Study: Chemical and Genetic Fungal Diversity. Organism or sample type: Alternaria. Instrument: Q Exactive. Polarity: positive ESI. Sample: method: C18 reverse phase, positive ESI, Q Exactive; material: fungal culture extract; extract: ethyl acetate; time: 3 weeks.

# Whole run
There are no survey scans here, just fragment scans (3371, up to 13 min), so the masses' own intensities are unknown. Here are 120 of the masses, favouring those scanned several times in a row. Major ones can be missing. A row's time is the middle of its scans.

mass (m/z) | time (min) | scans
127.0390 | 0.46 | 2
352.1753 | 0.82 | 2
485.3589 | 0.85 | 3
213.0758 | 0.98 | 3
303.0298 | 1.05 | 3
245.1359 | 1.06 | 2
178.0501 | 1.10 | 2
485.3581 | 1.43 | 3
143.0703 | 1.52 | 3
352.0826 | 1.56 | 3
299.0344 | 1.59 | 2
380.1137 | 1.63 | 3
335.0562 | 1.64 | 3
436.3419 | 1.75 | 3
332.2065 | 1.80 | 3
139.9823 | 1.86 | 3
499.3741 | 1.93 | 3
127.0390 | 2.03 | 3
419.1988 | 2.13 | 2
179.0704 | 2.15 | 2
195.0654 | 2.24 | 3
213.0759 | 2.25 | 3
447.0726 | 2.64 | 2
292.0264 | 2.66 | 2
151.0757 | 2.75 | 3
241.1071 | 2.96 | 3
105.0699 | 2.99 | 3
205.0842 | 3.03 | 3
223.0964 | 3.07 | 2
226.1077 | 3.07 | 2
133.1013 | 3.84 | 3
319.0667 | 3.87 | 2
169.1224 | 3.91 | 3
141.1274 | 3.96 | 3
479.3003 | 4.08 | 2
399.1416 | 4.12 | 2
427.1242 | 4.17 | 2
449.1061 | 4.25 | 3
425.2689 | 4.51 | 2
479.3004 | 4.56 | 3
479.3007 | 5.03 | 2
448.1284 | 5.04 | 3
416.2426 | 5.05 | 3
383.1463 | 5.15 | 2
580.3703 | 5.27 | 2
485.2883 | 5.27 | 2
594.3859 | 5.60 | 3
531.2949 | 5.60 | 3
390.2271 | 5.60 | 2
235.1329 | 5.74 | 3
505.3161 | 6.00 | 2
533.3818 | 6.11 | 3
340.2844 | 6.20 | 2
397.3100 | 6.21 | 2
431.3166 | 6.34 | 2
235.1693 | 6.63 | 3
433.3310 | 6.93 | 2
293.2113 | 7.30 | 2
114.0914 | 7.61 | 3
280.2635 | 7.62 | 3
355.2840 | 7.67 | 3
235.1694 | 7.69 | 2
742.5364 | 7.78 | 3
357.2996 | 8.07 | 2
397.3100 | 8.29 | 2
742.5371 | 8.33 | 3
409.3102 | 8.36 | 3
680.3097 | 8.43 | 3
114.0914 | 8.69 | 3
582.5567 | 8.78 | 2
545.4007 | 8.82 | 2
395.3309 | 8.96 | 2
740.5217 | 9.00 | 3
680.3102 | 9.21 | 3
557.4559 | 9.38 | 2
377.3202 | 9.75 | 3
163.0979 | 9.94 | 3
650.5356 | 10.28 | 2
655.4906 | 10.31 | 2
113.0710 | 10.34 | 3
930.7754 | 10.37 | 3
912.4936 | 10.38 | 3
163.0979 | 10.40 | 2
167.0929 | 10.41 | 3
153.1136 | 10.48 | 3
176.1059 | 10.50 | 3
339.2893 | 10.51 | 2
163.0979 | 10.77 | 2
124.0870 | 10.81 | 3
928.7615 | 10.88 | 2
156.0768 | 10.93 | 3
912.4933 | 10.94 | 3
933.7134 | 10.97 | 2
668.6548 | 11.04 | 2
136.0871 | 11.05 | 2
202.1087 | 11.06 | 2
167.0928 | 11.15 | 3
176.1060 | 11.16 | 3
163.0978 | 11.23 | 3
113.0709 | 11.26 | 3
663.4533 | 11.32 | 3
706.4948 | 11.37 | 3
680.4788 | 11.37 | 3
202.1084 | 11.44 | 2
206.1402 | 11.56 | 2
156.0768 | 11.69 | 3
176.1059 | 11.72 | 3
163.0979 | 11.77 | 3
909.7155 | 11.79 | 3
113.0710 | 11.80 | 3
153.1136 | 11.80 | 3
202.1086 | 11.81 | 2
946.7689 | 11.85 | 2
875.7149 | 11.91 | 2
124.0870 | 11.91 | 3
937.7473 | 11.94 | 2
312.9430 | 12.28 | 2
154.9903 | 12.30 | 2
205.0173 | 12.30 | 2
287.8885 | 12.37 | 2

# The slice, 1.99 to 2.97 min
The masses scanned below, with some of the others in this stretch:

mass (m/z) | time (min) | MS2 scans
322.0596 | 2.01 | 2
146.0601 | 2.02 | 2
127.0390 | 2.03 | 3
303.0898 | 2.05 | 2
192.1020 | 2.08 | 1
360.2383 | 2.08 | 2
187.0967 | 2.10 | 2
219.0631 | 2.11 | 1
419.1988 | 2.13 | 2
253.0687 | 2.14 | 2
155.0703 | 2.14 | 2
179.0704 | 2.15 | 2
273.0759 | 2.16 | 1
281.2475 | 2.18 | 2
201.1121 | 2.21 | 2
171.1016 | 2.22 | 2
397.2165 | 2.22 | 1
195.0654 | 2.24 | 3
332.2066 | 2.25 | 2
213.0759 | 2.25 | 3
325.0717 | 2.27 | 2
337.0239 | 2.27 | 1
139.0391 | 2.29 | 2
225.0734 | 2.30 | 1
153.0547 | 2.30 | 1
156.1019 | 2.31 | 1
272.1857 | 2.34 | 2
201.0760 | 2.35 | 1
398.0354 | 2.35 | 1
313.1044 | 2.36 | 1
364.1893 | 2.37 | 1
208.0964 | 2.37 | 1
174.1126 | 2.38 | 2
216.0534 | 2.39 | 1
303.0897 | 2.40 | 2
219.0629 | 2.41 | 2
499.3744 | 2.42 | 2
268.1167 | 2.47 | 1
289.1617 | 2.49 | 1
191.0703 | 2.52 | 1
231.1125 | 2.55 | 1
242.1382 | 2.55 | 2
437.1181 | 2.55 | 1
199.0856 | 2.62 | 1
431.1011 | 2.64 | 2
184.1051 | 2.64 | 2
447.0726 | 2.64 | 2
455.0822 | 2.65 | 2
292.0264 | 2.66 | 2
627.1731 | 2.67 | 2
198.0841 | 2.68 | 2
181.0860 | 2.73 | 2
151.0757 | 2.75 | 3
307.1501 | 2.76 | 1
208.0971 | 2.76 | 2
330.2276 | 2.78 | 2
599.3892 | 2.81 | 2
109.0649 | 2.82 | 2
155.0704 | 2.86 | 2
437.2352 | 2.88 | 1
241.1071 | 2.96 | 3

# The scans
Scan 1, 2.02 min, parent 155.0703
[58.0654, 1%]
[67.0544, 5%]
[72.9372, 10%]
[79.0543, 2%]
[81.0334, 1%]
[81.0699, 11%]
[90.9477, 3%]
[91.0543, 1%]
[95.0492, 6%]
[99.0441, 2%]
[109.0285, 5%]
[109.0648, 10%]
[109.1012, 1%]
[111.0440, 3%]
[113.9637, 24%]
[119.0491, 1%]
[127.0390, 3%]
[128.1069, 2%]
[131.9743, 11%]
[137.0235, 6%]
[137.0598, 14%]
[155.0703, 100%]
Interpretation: Ion C8H11O3+, likely [M+H]+ of C8H10O3; structure open. (p = 0.76).
Fragment ions: 67.0544 C5H7+ loss of C3H4O3; 79.0543 C6H7+ loss of C2H4O3; 81.0334 C5H5O+ loss of C3H6O2; 81.0699 C6H9+ loss of C2H2O3; 91.0543 C7H7+ loss of CH2O2 + H2O; 95.0492 C6H7O+ loss of C2H4O2; 99.0441 C5H7O2+ loss of C3H4O; 109.0285 C6H5O2+ loss of C2H6O; 109.0648 C7H9O+ loss of CH2O2; 111.0440 C6H7O2+ loss of C2H4O; 119.0491 C8H7O+ loss of 2 H2O; 127.0390 C6H7O3+ loss of C2H4; 137.0598 C8H9O2+ loss of H2O; 155.0703 precursor

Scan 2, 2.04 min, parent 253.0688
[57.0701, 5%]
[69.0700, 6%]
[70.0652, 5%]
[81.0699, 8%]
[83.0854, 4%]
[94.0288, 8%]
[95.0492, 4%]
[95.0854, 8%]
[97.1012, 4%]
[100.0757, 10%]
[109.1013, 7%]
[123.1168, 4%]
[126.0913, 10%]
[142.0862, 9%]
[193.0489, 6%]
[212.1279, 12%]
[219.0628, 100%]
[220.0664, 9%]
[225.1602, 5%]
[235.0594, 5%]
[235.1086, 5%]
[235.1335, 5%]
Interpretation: Ion formula probably C10H14NaO6+. This ion alone may not settle the call.

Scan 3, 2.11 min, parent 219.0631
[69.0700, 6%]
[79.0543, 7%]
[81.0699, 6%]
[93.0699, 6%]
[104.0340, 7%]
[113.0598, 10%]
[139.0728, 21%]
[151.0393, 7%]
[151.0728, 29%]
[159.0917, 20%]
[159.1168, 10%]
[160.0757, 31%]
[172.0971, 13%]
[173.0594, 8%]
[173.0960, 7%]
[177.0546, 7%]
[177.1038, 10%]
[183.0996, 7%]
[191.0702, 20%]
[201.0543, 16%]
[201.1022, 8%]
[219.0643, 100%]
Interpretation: Ion formula probably C10H12NaO4+.

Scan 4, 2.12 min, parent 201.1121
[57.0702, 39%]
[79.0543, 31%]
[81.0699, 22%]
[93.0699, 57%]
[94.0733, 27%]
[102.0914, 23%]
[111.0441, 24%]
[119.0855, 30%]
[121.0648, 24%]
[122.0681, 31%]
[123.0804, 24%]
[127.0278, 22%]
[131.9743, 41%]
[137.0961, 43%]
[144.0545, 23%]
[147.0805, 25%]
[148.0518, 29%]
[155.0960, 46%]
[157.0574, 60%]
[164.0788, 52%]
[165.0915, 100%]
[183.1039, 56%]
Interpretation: Ion C10H17O4+, likely [M+H]+ of C10H16O4; structure open.

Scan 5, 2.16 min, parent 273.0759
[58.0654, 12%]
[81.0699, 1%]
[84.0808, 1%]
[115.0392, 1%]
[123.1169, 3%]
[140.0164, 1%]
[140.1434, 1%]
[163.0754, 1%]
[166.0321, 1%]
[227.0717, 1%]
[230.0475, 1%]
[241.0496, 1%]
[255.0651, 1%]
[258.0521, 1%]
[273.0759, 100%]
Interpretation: Ion formula probably C15H13O5+.

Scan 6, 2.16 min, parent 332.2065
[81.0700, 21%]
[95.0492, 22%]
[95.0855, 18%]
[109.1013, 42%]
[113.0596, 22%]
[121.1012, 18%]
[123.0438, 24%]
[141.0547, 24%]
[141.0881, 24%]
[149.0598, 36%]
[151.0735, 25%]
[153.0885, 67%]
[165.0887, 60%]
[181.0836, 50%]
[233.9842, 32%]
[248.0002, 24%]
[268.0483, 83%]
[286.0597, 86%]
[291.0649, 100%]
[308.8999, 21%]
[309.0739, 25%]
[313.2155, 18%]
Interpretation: Ion formula probably C16H30NO6+. This scan alone may not settle the call. Much of the strong signal is not assigned to this ion.

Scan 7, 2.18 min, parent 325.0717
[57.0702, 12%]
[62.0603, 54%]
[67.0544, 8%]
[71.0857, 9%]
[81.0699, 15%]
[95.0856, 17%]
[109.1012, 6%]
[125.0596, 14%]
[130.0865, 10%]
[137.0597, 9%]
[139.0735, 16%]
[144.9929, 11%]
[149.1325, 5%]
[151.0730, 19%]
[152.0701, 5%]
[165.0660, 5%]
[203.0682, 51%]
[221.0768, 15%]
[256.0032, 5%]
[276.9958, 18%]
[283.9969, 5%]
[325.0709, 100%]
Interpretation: By mass alone: 130.0865 C6H12NO2+, 125.0596 C7H9O2+, 109.1012 C8H13+, 95.0856 C7H11+, 81.0699 C6H9+, 71.0857 C5H11+, 67.0544 C5H7+, 62.0603 C2H8NO+, 57.0702 C4H9+.

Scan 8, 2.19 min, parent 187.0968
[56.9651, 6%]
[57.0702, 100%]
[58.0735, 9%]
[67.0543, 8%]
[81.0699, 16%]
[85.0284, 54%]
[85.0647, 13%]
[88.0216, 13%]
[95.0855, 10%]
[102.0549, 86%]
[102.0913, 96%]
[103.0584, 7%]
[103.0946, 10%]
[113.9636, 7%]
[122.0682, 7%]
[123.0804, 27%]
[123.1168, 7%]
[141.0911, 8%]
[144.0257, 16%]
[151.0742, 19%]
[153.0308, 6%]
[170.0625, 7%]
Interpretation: Ion formula probably C9H15O4+.

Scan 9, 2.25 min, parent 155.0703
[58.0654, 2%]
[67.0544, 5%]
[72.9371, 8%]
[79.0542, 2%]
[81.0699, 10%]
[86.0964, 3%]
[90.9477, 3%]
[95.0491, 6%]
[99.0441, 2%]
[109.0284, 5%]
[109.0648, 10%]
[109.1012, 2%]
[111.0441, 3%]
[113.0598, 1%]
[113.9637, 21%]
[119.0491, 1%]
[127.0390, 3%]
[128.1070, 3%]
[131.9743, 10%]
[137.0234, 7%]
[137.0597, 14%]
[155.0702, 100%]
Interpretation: Neutral losses: H2O to 137.0597, CH2O2 to 109.0648, C2H4O2 to 95.0491, C2H2O3 to 81.0699. By mass alone: 137.0597 C8H9O2+, 127.0390 C6H7O3+, 113.0598 C6H9O2+, 111.0441 C6H7O2+, 109.0648 C7H9O+, 109.0284 C6H5O2+, 99.0441 C5H7O2+, 95.0491 C6H7O+, 81.0699 C6H9+, 79.0542 C6H7+, 67.0544 C5H7+.

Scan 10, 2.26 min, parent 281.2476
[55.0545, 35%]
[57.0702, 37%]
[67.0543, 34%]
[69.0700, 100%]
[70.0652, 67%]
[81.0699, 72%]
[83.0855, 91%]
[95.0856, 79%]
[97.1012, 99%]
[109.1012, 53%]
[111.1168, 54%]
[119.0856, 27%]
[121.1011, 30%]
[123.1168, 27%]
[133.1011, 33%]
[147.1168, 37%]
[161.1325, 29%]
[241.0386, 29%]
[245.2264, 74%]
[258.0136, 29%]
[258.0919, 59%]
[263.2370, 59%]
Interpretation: Neutral losses: H2O to 263.2370, 2 H2O to 245.2264. By mass alone: 123.1168 C9H15+, 121.1011 C9H13+, 111.1168 C8H15+, 109.1012 C8H13+, 97.1012 C7H13+, 95.0856 C7H11+, 83.0855 C6H11+, 81.0699 C6H9+, 70.0652 C4H8N+, 69.0700 C5H9+, 67.0543 C5H7+, 57.0702 C4H9+, 55.0545 C4H7+. Commonly read as 70.0652 (proline immonium), though other structures fit.

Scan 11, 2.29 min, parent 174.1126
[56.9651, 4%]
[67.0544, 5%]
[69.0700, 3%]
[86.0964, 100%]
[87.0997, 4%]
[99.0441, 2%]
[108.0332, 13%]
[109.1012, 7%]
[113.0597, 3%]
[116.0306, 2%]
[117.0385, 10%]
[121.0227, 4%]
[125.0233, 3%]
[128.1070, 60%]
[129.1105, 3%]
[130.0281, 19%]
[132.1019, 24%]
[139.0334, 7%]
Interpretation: [M+H]+ of C8H15NO3; a weak lead is N-acetyl-l-leucine, CC(=O)NC(CC(C)C)C(=O)O or something close to it. (p = 0.62). Likely class: Carboxylic acids and derivatives.
Fragment ions: 67.0544 C5H7+ loss of C3H9NO3; 86.0964 C5H12N+ loss of C3H4O3; 128.1070 C7H14NO+ loss of CH2O2; 132.1019 C6H14NO2+ loss of C2H2O

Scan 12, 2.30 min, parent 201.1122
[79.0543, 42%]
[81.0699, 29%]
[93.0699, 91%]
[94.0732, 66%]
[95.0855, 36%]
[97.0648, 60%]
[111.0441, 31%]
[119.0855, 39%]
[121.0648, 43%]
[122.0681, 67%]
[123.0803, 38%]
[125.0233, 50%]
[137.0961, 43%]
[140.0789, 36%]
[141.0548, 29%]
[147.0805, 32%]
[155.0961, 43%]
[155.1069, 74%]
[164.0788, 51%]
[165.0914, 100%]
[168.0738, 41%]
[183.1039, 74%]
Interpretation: Ion C10H17O4+, likely [M+H]+ of C10H16O4; structure open. (p = 0.85).
Fragment ions: 79.0543 C6H7+ loss of C4H10O4; 81.0699 C6H9+ loss of C4H8O4; 93.0699 C7H9+ loss of C3H8O4; 95.0855 C7H11+ loss of C3H6O4; 97.0648 C6H9O+ loss of C4H8O3; 111.0441 C6H7O2+ loss of C4H10O2; 119.0855 C9H11+; 121.0648 C8H9O+; 123.0803 C8H11O+ loss of C2H6O3; 137.0961 C9H13O+ loss of CH2O2 + H2O; 141.0548 C7H9O3+ loss of C3H8O; 147.0805 C10H11O+ loss of 3 H2O; 155.1069 C9H15O2+ loss of CH2O2; 165.0914 C10H13O2+ loss of 2 H2O

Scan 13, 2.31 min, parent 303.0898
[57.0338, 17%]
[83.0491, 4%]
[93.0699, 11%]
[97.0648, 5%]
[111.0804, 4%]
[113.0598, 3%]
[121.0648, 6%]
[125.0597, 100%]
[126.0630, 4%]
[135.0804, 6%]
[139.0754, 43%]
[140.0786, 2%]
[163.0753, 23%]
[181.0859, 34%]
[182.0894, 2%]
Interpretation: Tentative formulas, best first: C13H19O6S+, score 0.85. The first would be C13H18O6S as [M+H]+. If C13H19O6S+: peaks explained: 181.0859 C10H13O3+, 163.0753 C10H11O2+, 139.0754 C8H11O2+, 135.0804 C9H11O+, 125.0597 C7H9O2+, 121.0648 C8H9O+, 97.0648 C6H9O+, 93.0699 C7H9+, 83.0491 C5H7O+, 57.0338 C3H5O+.

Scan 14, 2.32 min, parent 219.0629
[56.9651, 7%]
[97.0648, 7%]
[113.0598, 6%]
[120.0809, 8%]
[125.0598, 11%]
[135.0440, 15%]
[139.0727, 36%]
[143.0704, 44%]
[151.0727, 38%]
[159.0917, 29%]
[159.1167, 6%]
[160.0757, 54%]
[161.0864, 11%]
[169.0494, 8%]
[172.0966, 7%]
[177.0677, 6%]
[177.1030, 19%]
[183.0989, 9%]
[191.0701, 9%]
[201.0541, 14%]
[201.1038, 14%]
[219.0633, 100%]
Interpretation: By mass alone: 169.0494 C8H9O4+, 143.0704 C7H11O3+, 125.0598 C7H9O2+, 113.0598 C6H9O2+, 97.0648 C6H9O+.

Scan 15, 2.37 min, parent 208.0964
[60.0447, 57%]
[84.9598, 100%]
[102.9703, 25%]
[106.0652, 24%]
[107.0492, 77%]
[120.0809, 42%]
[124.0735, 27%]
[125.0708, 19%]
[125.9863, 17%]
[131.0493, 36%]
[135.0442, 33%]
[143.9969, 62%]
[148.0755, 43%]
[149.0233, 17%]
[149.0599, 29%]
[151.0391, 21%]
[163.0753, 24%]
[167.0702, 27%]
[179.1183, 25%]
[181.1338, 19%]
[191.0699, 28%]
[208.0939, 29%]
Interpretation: Ion formula probably C11H14NO3+. (p = 0.76).
Fragment ions: 60.0447 C2H6NO+ loss of C9H8O2; 106.0652 C7H8N+ loss of C4H6O3; 107.0492 C7H7O+ loss of C4H7NO2; 120.0809 C8H10N+ loss of C3H4O3; 131.0493 C9H7O+ loss of C2H7NO2; 135.0442 C8H7O2+ loss of C3H7NO; 148.0755 C9H10NO+ loss of C2H4O2; 149.0233 C8H5O3+ loss of C3H9N; 149.0599 C9H9O2+ loss of C2H5NO; 151.0391 C8H7O3+ loss of C3H7N; 163.0753 C10H11O2+ loss of CH3NO; 167.0702 C9H11O3+ loss of C2H3N; 191.0699 C11H11O3+ loss of NH3

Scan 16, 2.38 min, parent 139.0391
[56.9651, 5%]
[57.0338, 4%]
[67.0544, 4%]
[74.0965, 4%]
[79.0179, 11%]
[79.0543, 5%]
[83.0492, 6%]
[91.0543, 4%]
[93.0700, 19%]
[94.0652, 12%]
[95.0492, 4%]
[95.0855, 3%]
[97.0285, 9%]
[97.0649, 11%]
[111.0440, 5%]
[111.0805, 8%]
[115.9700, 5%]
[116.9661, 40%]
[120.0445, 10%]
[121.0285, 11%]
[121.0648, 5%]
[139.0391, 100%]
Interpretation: Ion formula C7H7O3+; adduct and structure open. This scan alone may not settle the call.

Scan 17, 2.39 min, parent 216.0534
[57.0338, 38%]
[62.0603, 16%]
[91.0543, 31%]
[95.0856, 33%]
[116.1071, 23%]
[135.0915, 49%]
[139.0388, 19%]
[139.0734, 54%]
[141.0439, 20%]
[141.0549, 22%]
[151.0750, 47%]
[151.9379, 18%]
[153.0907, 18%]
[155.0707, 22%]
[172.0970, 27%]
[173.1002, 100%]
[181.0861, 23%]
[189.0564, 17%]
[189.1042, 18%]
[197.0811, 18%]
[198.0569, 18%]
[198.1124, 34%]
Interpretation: By mass alone: 155.0707 C8H11O3+, 141.0549 C7H9O3+, 139.0388 C7H7O3+, 135.0915 C8H11N2+, 62.0603 C2H8NO+, 57.0338 C3H5O+.

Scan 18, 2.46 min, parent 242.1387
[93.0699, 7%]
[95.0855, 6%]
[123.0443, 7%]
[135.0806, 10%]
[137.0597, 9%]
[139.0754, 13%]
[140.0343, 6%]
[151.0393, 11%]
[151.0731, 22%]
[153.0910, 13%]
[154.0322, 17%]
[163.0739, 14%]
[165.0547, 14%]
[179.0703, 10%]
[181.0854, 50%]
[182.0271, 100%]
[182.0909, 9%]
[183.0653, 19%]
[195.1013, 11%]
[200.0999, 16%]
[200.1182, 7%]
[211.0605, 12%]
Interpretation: Ion formula probably C12H20NO4+. Much of the strong signal is not assigned to this ion.

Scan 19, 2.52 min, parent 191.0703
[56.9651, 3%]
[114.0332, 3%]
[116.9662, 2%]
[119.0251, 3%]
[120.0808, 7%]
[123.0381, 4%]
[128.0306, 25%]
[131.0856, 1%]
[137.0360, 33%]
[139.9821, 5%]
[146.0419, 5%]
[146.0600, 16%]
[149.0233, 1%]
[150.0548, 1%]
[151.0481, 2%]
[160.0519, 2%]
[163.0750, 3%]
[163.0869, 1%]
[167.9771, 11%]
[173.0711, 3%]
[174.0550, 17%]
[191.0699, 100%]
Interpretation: Reads as calcium adduct ion (CaC5H15N2O3+). (p = 0.51)

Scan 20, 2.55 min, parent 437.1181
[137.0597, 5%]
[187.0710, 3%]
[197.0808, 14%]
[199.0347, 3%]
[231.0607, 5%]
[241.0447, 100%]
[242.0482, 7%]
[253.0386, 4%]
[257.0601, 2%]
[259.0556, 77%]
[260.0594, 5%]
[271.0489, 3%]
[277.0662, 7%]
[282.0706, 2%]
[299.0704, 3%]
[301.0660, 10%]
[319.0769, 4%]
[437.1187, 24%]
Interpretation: No confident match or formula.

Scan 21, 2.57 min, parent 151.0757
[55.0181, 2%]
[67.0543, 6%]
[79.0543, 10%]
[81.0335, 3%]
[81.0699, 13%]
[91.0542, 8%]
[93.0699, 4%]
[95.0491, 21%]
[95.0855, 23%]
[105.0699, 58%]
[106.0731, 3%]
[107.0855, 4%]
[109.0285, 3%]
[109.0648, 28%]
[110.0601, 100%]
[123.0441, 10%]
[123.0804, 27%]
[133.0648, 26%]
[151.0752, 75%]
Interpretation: Ion formula C9H11O2+; adduct and structure open. (p = 1.00).
Fragment ions: 67.0543 C5H7+ loss of C4H4O2; 79.0543 C6H7+ loss of C3H4O2; 81.0699 C6H9+ loss of C3H2O2; 91.0542 C7H7+ loss of C2H4O2; 95.0491 C6H7O+ loss of C3H4O; 95.0855 C7H11+ loss of C2O2; 105.0699 C8H9+ loss of CH2O2; 107.0855 C8H11+ loss of CO2; 109.0648 C7H9O+ loss of C2H2O; 123.0441 C7H7O2+ loss of C2H4; 123.0804 C8H11O+ loss of CO; 133.0648 C9H9O+ loss of H2O; 151.0752 precursor

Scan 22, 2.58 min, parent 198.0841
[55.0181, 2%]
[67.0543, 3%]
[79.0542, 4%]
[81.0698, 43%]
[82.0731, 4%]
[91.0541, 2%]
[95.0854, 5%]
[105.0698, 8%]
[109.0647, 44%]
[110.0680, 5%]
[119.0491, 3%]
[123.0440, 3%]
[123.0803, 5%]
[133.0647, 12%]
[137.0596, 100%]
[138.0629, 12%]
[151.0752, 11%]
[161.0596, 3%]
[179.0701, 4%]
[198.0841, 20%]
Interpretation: Ion C10H13O4+, likely [M+H]+ of C10H12O4; structure open. What was isolated is the M+1 isotope of that ion. (p = 0.87)

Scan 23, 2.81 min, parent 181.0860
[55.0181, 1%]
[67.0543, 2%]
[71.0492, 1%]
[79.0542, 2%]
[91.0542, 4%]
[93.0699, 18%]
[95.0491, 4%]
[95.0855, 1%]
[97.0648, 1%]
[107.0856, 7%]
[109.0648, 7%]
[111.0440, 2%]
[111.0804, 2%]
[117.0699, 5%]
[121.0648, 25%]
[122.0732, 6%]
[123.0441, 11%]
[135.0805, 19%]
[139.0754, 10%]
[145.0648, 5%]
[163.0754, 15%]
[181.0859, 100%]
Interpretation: Ion formula C10H13O3+; adduct and structure open. (p = 1.00).
Fragment ions: 55.0181 C3H3O+ loss of C7H10O2; 67.0543 C5H7+ loss of C5H6O3; 71.0492 C4H7O+ loss of C6H6O2; 79.0542 C6H7+ loss of C4H6O3; 91.0542 C7H7+ loss of C3H6O3; 93.0699 C7H9+ loss of C3H4O3; 95.0491 C6H7O+ loss of C4H6O2; 95.0855 C7H11+ loss of C3H2O3; 97.0648 C6H9O+ loss of C4H4O2; 107.0856 C8H11+ loss of C2H2O3; 109.0648 C7H9O+ loss of C3H4O2; 111.0440 C6H7O2+ loss of C4H6O; 111.0804 C7H11O+ loss of C3H2O2; 117.0699 C9H9+ loss of CH2O2 + H2O; 121.0648 C8H9O+ loss of C2H4O2; 122.0732 C8H10O+•; 123.0441 C7H7O2+ loss of C3H6O; 135.0805 C9H11O+ loss of CH2O2; 139.0754 C8H11O2+ loss of C2H2O; 145.0648 C10H9O+ loss of 2 H2O; 163.0754 C10H11O2+ loss of H2O; 181.0859 precursor

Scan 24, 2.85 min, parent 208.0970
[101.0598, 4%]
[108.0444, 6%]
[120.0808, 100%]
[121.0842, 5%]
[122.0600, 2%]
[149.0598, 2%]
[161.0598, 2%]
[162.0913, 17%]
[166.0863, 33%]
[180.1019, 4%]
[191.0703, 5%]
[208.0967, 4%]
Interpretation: C11H13NO3, seen as [M+H]+. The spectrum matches N-acetylphenylalanine, CC(O)=NC(Cc1ccccc1)C(=O)O (MSI level 2). Stereochemistry is not determined.
Fragment ions: 120.0808 C8H10N+ phenylalanine immonium; 149.0598 C9H9O2+ (piece *C(Cc1ccccc1)C(=O)O); 162.0913 C10H12NO+ loss of CH2O2; 166.0863 C9H12NO2+ loss of C2H2O; 208.0967 precursor

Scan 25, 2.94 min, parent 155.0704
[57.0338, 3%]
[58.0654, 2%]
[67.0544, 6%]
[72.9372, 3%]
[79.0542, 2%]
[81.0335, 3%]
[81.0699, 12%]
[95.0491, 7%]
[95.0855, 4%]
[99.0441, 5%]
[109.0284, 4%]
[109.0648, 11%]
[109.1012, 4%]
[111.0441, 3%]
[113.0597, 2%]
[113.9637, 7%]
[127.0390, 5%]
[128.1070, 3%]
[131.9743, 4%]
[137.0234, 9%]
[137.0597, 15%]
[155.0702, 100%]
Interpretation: Ion C8H11O3+, likely [M+H]+ of C8H10O3; structure open. (p = 0.79).
Fragment ions: 57.0338 C3H5O+ loss of C5H6O2; 67.0544 C5H7+ loss of C3H4O3; 79.0542 C6H7+ loss of C2H4O3; 81.0335 C5H5O+ loss of C3H6O2; 81.0699 C6H9+ loss of C2H2O3; 95.0491 C6H7O+ loss of C2H4O2; 99.0441 C5H7O2+ loss of C3H4O; 109.0284 C6H5O2+ loss of C2H6O; 109.0648 C7H9O+ loss of CH2O2; 111.0441 C6H7O2+ loss of C2H4O; 113.0597 C6H9O2+ loss of C2H2O; 127.0390 C6H7O3+ loss of C2H4; 137.0597 C8H9O2+ loss of H2O; 155.0702 precursor

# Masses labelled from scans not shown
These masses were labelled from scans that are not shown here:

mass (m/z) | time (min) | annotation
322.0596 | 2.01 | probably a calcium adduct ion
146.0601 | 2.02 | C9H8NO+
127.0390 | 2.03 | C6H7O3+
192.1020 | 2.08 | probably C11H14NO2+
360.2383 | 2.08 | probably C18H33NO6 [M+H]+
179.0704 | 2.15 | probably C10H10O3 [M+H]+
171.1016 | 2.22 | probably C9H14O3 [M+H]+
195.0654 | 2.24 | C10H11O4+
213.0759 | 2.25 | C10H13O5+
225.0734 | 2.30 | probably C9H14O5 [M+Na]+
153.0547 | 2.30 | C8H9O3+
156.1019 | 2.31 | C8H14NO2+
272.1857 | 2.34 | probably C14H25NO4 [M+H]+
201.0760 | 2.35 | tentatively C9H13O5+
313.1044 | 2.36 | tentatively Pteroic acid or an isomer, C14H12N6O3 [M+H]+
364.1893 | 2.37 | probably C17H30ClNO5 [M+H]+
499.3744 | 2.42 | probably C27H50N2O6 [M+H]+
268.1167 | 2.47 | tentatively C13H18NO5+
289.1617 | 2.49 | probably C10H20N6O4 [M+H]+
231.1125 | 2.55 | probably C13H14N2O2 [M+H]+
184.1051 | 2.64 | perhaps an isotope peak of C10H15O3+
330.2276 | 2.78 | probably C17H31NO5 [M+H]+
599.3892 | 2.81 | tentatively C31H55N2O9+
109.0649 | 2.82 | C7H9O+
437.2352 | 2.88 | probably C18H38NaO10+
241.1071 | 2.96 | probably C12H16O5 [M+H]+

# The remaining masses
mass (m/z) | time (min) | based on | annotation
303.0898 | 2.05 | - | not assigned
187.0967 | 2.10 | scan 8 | tentatively C9H15O4+
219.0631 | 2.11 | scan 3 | tentatively C10H12NaO4+
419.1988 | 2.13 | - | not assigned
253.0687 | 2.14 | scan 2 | tentatively C10H14NaO6+
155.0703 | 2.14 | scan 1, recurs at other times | probably C8H10O3 [M+H]+ (perhaps background, or a peak's tail)
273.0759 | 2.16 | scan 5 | tentatively C15H13O5+
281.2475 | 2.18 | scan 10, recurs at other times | not assigned (perhaps background, or a peak's tail)
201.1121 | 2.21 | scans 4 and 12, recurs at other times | probably C10H16O4 [M+H]+ (perhaps background, or a peak's tail)
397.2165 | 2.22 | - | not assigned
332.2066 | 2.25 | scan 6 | tentatively C16H30NO6+ (the spectrum may be mixed)
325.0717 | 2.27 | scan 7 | not assigned
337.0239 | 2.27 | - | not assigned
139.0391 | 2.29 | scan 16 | probably C7H7O3+
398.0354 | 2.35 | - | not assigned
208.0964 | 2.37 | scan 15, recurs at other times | tentatively C11H14NO3+ (perhaps background, or a peak's tail)
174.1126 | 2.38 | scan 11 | tentatively N-acetyl-l-leucine or an isomer, C8H15NO3 [M+H]+
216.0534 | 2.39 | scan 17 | not assigned
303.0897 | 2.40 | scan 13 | not assigned
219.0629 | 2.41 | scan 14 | not assigned
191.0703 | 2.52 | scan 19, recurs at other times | probably a calcium adduct ion (perhaps background, or a peak's tail)
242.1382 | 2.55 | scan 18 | tentatively C12H20NO4+ (the spectrum may be mixed)
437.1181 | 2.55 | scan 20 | not assigned
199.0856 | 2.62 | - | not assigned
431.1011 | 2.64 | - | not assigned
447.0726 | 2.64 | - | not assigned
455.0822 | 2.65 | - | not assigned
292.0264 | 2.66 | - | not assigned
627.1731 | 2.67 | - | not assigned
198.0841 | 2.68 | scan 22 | perhaps an isotope peak of C10H13O4+
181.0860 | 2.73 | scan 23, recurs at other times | C10H13O3+ (perhaps background, or a peak's tail)
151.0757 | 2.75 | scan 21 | C9H11O2+
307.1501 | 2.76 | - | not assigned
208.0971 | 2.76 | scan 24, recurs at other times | putatively N-acetylphenylalanine, C11H13NO3 [M+H]+ (perhaps background, or a peak's tail)
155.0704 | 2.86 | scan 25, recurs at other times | probably C8H10O3 [M+H]+ (perhaps background, or a peak's tail)